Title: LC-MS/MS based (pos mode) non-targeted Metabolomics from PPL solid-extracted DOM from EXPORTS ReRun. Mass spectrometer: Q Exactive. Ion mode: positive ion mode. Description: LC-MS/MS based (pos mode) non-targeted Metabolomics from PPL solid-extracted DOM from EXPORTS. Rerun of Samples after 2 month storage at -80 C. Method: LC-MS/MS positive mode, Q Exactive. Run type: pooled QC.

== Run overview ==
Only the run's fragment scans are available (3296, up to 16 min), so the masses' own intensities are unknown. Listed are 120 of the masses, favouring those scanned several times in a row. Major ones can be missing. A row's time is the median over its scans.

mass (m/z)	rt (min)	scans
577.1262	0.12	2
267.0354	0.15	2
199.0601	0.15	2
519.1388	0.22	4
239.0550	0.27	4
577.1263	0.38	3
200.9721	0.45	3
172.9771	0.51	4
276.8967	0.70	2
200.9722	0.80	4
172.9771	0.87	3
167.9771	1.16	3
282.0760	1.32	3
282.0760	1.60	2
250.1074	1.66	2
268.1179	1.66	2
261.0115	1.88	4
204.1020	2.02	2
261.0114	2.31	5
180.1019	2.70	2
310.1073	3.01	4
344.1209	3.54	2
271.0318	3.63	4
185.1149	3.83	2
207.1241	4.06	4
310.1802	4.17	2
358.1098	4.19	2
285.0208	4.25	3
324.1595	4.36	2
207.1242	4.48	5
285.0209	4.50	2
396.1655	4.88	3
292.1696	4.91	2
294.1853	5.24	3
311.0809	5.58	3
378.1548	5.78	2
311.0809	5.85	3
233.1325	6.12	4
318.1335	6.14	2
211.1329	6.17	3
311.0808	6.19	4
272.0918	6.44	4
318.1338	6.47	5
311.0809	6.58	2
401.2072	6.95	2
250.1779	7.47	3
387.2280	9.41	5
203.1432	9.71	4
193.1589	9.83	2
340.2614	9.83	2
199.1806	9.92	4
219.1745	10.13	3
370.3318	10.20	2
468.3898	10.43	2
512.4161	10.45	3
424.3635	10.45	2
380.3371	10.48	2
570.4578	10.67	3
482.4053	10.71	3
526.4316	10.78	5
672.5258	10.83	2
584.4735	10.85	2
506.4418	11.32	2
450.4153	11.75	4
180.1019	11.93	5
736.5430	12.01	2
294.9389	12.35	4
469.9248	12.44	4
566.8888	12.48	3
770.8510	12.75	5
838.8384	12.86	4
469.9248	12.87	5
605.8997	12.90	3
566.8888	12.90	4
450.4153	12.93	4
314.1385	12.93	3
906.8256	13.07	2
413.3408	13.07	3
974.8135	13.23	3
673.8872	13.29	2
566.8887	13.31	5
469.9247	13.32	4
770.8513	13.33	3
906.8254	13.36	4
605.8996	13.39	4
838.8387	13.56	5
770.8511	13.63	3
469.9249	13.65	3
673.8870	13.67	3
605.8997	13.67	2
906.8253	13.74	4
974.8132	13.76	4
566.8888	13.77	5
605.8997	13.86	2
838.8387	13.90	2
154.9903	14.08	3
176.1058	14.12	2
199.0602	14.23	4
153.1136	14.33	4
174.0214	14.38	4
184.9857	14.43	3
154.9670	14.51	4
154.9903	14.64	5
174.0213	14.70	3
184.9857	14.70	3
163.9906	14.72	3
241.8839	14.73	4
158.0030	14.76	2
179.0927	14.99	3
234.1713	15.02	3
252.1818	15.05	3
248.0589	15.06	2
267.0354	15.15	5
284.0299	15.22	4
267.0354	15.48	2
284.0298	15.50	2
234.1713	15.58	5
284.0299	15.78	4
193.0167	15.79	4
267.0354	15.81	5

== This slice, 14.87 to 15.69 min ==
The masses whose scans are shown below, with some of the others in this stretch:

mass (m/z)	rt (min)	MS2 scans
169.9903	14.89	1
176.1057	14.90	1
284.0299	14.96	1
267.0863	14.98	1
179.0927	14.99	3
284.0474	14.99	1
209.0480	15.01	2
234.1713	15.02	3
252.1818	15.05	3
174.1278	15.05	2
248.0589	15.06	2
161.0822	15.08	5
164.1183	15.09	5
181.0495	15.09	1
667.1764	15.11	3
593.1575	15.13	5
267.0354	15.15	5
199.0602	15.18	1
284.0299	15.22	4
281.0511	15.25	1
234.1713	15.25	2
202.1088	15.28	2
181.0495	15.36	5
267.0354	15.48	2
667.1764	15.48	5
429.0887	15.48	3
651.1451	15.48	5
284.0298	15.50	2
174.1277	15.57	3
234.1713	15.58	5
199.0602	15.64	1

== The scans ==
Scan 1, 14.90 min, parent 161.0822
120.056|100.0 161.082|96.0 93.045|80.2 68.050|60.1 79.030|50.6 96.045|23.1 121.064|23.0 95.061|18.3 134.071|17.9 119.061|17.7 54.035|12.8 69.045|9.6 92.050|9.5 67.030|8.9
The ion is C8H9N4+. (p = 1.00).
Peak assignments: 161.082 = C8H9N4+ precursor; 134.071 = C7H8N3+ (HCN lost); 121.064 = C6H7N3+•; 120.056 = C6H6N3+ (C2H3N lost); 119.061 = C7H7N2+ (CH2N2 lost); 95.061 = C5H7N2+ (C3H2N2 lost); 93.045 = C5H5N2+ (C3H4N2 lost); 92.050 = C6H6N+ (C2H3N3 lost); 79.030 = C4H3N2+ (C4H6N2 lost); 69.045 = C3H5N2+ (C5H4N2 lost); 68.050 = C4H6N+ (C4H3N3 lost); 67.030 = C3H3N2+ (C5H6N2 lost); 54.035 = C3H4N+ (C5H5N3 lost)

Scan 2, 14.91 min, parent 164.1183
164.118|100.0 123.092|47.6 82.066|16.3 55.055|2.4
The ion is C9H14N3+. (p = 1.00).
Peak assignments: 164.118 = C9H14N3+ precursor; 123.092 = C7H11N2+ (C2H3N lost); 82.066 = C5H8N+ (C4H6N2 lost); 55.055 = C4H7+ (C5H7N3 lost)

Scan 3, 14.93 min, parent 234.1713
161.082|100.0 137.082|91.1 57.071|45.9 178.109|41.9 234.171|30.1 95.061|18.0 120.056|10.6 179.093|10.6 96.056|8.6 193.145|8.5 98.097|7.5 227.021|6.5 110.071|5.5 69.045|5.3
C12H20N5+; most likely C12H19N5 as [M+H]+. No structure assigned. (p = 0.75).
Peak assignments: 234.171 = C12H20N5+ precursor; 193.145 = C10H17N4+ (C2H3N lost); 178.109 = C8H12N5+ (C4H8 lost); 161.082 = C8H9N4+ (C4H11N lost); 137.082 = C6H9N4+ (C6H11N lost); 120.056 = C6H6N3+ (C6H14N2 lost); 110.071 = C5H8N3+ (C7H12N2 lost); 98.097 = C6H12N+ (C6H8N4 lost); 96.056 = C4H6N3+ (C8H14N2 lost); 95.061 = C5H7N2+ (C7H13N3 lost); 69.045 = C3H5N2+ (C9H15N3 lost); 57.071 = C4H9+ (C8H11N5 lost)

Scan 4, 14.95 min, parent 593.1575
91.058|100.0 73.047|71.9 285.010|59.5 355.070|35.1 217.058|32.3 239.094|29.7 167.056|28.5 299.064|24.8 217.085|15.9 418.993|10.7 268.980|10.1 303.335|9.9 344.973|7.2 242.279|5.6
Likely siloxane background ion. (p = 0.95)

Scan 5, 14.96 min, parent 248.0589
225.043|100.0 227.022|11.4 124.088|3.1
Likely siloxane background ion. A better scan would help confirm this. (p = 0.93)

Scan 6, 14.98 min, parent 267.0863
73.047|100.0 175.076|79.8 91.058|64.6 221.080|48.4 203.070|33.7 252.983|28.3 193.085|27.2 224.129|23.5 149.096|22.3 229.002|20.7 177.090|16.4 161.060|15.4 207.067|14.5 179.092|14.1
C13H15O6+; most likely C13H14O6 as [M+H]+. No structure assigned.

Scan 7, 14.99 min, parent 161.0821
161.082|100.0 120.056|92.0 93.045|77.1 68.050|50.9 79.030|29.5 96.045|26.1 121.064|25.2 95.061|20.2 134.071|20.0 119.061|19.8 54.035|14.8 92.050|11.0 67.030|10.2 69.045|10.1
The ion is C8H9N4+. (p = 1.00).
Peak assignments: 161.082 = C8H9N4+ precursor; 134.071 = C7H8N3+ (HCN lost); 121.064 = C6H7N3+•; 120.056 = C6H6N3+ (C2H3N lost); 119.061 = C7H7N2+ (CH2N2 lost); 95.061 = C5H7N2+ (C3H2N2 lost); 93.045 = C5H5N2+ (C3H4N2 lost); 92.050 = C6H6N+ (C2H3N3 lost); 79.030 = C4H3N2+ (C4H6N2 lost); 69.045 = C3H5N2+ (C5H4N2 lost); 68.050 = C4H6N+ (C4H3N3 lost); 67.030 = C3H3N2+ (C5H6N2 lost); 54.035 = C3H4N+ (C5H5N3 lost)

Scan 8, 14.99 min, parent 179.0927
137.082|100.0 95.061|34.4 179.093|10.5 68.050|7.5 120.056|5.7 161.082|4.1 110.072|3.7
The ion is C8H11N4O+. (p = 1.00).
Peak assignments: 179.093 = C8H11N4O+ precursor; 161.082 = C8H9N4+ (H2O lost); 137.082 = C6H9N4+ (C2H2O lost); 120.056 = C6H6N3+ (C2H5NO lost); 95.061 = C5H7N2+ (C3H4N2O lost); 68.050 = C4H6N+ (C4H5N3O lost)

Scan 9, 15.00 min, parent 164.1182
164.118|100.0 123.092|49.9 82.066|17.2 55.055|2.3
The ion is C9H14N3+. (p = 1.00).
Peak assignments: 164.118 = C9H14N3+ precursor; 123.092 = C7H11N2+ (C2H3N lost); 82.066 = C5H8N+ (C4H6N2 lost); 55.055 = C4H7+ (C5H7N3 lost)

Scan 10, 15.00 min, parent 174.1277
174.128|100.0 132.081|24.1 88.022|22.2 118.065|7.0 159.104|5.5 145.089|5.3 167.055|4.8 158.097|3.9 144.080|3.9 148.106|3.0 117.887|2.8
Likely 2,2,4-Trimethyl-1,2-dihydroquinoline, CC1=CC(C)(C)Nc2ccccc21 (C12H15N, [M+H]+). (p = 0.71).
Chance of each structure for C12H15N [M+H]+: 2,2,4-Trimethyl-1,2-dihydroquinoline, CC1=CC(C)(C)Nc2ccccc21 71%; something else 29%
Peak assignments: 174.128 = C12H16N+ precursor; 159.104 = C11H13N+•; 158.097 = C11H12N+ (CH4 lost); 145.089 = C10H11N+•; 132.081 = C9H10N+ (C3H6 lost); 118.065 = C8H8N+ (C4H8 lost)

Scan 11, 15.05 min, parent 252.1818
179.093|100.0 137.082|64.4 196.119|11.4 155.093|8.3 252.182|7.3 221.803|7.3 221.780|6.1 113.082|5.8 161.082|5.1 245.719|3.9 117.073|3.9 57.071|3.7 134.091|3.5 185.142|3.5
C12H22N5O+; most likely C12H21N5O as [M+H]+. No structure assigned. (p = 0.94).
Peak assignments: 252.182 = C12H22N5O+ precursor; 179.093 = C8H11N4O+ (C4H11N lost); 155.093 = C6H11N4O+ (C6H11N lost); 137.082 = C6H9N4+ (C6H13NO lost); 113.082 = C4H9N4+ (C8H13NO lost)

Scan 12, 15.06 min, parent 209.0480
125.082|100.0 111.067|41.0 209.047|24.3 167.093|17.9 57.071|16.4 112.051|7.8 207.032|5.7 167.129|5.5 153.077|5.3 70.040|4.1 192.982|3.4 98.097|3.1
No confident match or formula.

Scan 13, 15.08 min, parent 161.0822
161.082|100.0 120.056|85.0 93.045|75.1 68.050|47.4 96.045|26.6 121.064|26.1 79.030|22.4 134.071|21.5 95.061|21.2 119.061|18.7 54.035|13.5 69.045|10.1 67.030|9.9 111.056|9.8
The ion is C8H9N4+. (p = 1.00).
Peak assignments: 161.082 = C8H9N4+ precursor; 134.071 = C7H8N3+ (HCN lost); 121.064 = C6H7N3+•; 120.056 = C6H6N3+ (C2H3N lost); 119.061 = C7H7N2+ (CH2N2 lost); 95.061 = C5H7N2+ (C3H2N2 lost); 93.045 = C5H5N2+ (C3H4N2 lost); 79.030 = C4H3N2+ (C4H6N2 lost); 69.045 = C3H5N2+ (C5H4N2 lost); 68.050 = C4H6N+ (C4H3N3 lost); 67.030 = C3H3N2+ (C5H6N2 lost); 54.035 = C3H4N+ (C5H5N3 lost)

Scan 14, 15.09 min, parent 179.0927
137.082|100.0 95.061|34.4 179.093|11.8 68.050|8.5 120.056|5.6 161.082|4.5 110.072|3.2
The ion is C8H11N4O+. (p = 1.00).
Peak assignments: 179.093 = C8H11N4O+ precursor; 161.082 = C8H9N4+ (H2O lost); 137.082 = C6H9N4+ (C2H2O lost); 120.056 = C6H6N3+ (C2H5NO lost); 95.061 = C5H7N2+ (C3H4N2O lost); 68.050 = C4H6N+ (C4H5N3O lost)

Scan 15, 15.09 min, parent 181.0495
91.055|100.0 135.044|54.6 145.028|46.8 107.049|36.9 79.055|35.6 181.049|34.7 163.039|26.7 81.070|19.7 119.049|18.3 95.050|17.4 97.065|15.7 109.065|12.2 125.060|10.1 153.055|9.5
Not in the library, but it fragments like Cantharidin (CC12C(=O)OC(=O)C1(C)C1CCC2O1) offset by -16.0313 = -CH4. So [M+H]+ of C9H8O4. The link is tentative.
Peak assignments: 181.049 = C9H9O4+ precursor; 163.039 = C9H7O3+ (H2O lost); 153.055 = C8H9O3+ (CO lost); 135.044 = C8H7O2+ (CH2O2 lost); 125.060 = C7H9O2+ (C2O2 lost); 109.065 = C7H9O+ (C2O3 lost); 107.049 = C7H7O+ (C2H2O3 lost); 95.050 = C6H7O+ (C3H2O3 lost); 91.055 = C7H7+ (C2H2O4 lost); 81.070 = C6H9+ (C3O4 lost); 79.055 = C6H7+ (C3H2O4 lost)

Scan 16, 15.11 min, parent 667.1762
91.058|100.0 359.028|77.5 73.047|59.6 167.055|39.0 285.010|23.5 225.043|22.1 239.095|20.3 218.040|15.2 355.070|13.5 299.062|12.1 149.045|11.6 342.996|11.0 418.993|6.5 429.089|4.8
Likely siloxane background ion. (p = 0.95)

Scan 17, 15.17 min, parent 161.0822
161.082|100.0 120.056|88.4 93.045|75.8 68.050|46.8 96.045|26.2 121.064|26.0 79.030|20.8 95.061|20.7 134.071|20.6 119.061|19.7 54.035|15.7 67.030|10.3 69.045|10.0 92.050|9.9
The ion is C8H9N4+. (p = 1.00).
Peak assignments: 161.082 = C8H9N4+ precursor; 134.071 = C7H8N3+ (HCN lost); 121.064 = C6H7N3+•; 120.056 = C6H6N3+ (C2H3N lost); 119.061 = C7H7N2+ (CH2N2 lost); 95.061 = C5H7N2+ (C3H2N2 lost); 93.045 = C5H5N2+ (C3H4N2 lost); 92.050 = C6H6N+ (C2H3N3 lost); 79.030 = C4H3N2+ (C4H6N2 lost); 69.045 = C3H5N2+ (C5H4N2 lost); 68.050 = C4H6N+ (C4H3N3 lost); 67.030 = C3H3N2+ (C5H6N2 lost); 54.035 = C3H4N+ (C5H5N3 lost)

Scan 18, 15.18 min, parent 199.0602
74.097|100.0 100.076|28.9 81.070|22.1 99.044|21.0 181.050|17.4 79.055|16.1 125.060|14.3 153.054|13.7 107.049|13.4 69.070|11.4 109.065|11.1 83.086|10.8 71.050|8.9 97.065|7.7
The ion is C9H11O5+. (p = 0.99).
Peak assignments: 181.050 = C9H9O4+ (H2O lost); 153.054 = C8H9O3+ (CH2O2 lost); 125.060 = C7H9O2+ (C2H2O3 lost); 109.065 = C7H9O+ (C2H2O4 lost); 107.049 = C7H7O+ (C2H4O4 lost); 99.044 = C5H7O2+ (C4H4O3 lost); 97.065 = C6H9O+ (C3H2O4 lost); 83.086 = C6H11+ (C3O5 lost); 81.070 = C6H9+ (C3H2O5 lost); 79.055 = C6H7+ (C3H4O5 lost); 71.050 = C4H7O+ (C5H4O4 lost); 69.070 = C5H9+ (C4H2O5 lost)

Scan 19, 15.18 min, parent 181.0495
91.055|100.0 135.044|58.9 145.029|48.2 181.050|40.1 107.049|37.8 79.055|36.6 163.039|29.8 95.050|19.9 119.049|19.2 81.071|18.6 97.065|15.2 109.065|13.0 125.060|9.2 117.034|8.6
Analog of Cantharidin (CC12C(=O)OC(=O)C1(C)C1CCC2O1); mass difference -16.0313, -CH4. Formula C9H8O4, [M+H]+. The formula is firmer than the structure.
Peak assignments: 181.050 = C9H9O4+ precursor; 163.039 = C9H7O3+ (H2O lost); 135.044 = C8H7O2+ (CH2O2 lost); 125.060 = C7H9O2+ (C2O2 lost); 117.034 = C8H5O+ (CH2O2 + H2O lost); 109.065 = C7H9O+ (C2O3 lost); 107.049 = C7H7O+ (C2H2O3 lost); 95.050 = C6H7O+ (C3H2O3 lost); 91.055 = C7H7+ (C2H2O4 lost); 81.071 = C6H9+ (C3O4 lost); 79.055 = C6H7+ (C3H2O4 lost)

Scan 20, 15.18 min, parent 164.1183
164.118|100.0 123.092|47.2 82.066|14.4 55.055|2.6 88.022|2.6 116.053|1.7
The ion is C9H14N3+. (p = 1.00).
Peak assignments: 164.118 = C9H14N3+ precursor; 123.092 = C7H11N2+ (C2H3N lost); 82.066 = C5H8N+ (C4H6N2 lost); 55.055 = C4H7+ (C5H7N3 lost)

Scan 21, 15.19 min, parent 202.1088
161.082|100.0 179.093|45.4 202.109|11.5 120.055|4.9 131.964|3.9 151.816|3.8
The ion is C10H12N5+. (p = 1.00).
Peak assignments: 202.109 = C10H12N5+ precursor; 161.082 = C8H9N4+ (C2H3N lost); 120.055 = C6H6N3+ (C4H6N2 lost)

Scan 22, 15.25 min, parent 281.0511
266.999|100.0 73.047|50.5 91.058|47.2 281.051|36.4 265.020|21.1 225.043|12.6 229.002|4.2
Likely siloxane background ion. (p = 0.95)

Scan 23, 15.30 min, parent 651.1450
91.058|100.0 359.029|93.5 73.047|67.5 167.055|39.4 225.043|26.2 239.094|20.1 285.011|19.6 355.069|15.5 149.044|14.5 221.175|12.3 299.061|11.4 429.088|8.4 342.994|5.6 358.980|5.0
Likely siloxane background ion. (p = 0.95)

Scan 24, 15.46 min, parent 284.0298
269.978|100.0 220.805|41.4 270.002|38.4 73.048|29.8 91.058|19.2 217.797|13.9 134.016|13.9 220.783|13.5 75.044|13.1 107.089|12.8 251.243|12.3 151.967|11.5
Likely inorganic or metal-containing ion. A better scan would help confirm this. (p = 0.78)

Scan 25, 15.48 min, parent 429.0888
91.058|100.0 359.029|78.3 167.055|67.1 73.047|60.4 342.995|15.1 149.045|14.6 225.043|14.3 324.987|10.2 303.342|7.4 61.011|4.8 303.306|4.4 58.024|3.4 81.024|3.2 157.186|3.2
Likely siloxane background ion. (p = 0.95)

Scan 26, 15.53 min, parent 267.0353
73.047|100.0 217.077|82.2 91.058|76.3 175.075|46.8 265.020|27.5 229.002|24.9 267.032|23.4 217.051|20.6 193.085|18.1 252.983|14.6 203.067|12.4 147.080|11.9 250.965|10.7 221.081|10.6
Likely iron adduct ion: FeC8H19O4S+. A better scan would help confirm this. (p = 0.83)

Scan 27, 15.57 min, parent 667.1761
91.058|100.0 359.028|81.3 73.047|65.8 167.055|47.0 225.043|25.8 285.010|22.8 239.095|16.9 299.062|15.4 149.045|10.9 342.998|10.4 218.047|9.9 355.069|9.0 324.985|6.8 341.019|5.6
Likely siloxane background ion. (p = 0.95)

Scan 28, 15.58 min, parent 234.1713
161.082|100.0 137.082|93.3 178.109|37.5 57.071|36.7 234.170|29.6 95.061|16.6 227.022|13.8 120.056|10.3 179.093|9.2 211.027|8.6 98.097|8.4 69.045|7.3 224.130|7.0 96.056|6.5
C12H20N5+; most likely C12H19N5 as [M+H]+. No structure assigned. (p = 0.75).
Peak assignments: 234.170 = C12H20N5+ precursor; 178.109 = C8H12N5+ (C4H8 lost); 161.082 = C8H9N4+ (C4H11N lost); 137.082 = C6H9N4+ (C6H11N lost); 120.056 = C6H6N3+ (C6H14N2 lost); 98.097 = C6H12N+ (C6H8N4 lost); 96.056 = C4H6N3+ (C8H14N2 lost); 95.061 = C5H7N2+ (C7H13N3 lost); 69.045 = C3H5N2+ (C9H15N3 lost); 57.071 = C4H9+ (C8H11N5 lost)

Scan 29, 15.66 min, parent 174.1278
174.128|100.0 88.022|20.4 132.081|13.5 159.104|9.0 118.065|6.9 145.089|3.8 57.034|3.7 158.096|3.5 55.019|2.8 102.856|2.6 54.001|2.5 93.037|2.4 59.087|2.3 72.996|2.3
The ion is C12H16N+. A better scan would help confirm this.

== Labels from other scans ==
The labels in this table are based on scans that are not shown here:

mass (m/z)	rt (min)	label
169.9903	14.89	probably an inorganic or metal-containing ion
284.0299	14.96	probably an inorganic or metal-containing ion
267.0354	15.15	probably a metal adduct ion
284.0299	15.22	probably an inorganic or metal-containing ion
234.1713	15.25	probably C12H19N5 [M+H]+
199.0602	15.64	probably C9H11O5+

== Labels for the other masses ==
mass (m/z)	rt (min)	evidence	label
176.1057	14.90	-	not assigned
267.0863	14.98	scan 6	probably C13H14O6 [M+H]+
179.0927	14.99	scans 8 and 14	C8H11N4O+
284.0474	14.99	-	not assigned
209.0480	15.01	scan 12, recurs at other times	not assigned (perhaps background, or a peak's tail)
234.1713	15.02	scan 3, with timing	probably [M+H-H2O]+ of the molecule that gives 252.1818 (C12H21N5O)
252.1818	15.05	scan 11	probably C12H21N5O [M+H]+
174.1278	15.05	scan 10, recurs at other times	likely 2,2,4-Trimethyl-1,2-dihydroquinoline, C12H15N [M+H]+, usually a lab contaminant (perhaps background, or a peak's tail)
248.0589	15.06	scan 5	probably a siloxane background ion
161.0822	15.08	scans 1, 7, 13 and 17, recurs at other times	C8H9N4+ (perhaps background, or a peak's tail)
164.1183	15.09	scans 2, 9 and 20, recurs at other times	C9H14N3+ (perhaps background, or a peak's tail)
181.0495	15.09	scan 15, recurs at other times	probably C9H8O4 [M+H]+ (perhaps background, or a peak's tail)
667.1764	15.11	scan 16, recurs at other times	probably a siloxane background ion (perhaps background, or a peak's tail)
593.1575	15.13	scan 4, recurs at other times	probably a siloxane background ion (perhaps background, or a peak's tail)
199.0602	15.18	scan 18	C9H11O5+
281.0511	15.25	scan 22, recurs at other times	probably a siloxane background ion (perhaps background, or a peak's tail)
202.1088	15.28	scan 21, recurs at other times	C10H12N5+ (perhaps background, or a peak's tail)
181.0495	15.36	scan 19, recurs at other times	probably C9H8O4 [M+H]+ (perhaps background, or a peak's tail)
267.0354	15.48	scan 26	probably an iron adduct ion
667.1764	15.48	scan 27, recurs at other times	probably a siloxane background ion (perhaps background, or a peak's tail)
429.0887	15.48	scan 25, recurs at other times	probably a siloxane background ion (perhaps background, or a peak's tail)
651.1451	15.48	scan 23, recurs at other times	probably a siloxane background ion (perhaps background, or a peak's tail)
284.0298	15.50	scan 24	probably an inorganic or metal-containing ion
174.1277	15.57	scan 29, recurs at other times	probably C12H16N+ (perhaps background, or a peak's tail)
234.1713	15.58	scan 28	probably C12H19N5 [M+H]+

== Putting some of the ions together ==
- At 15.05 min, 2 masses probably come from one molecule, C12H21N5O: 252.1818 [M+H]+ and 234.1713 [M+H-H2O]+.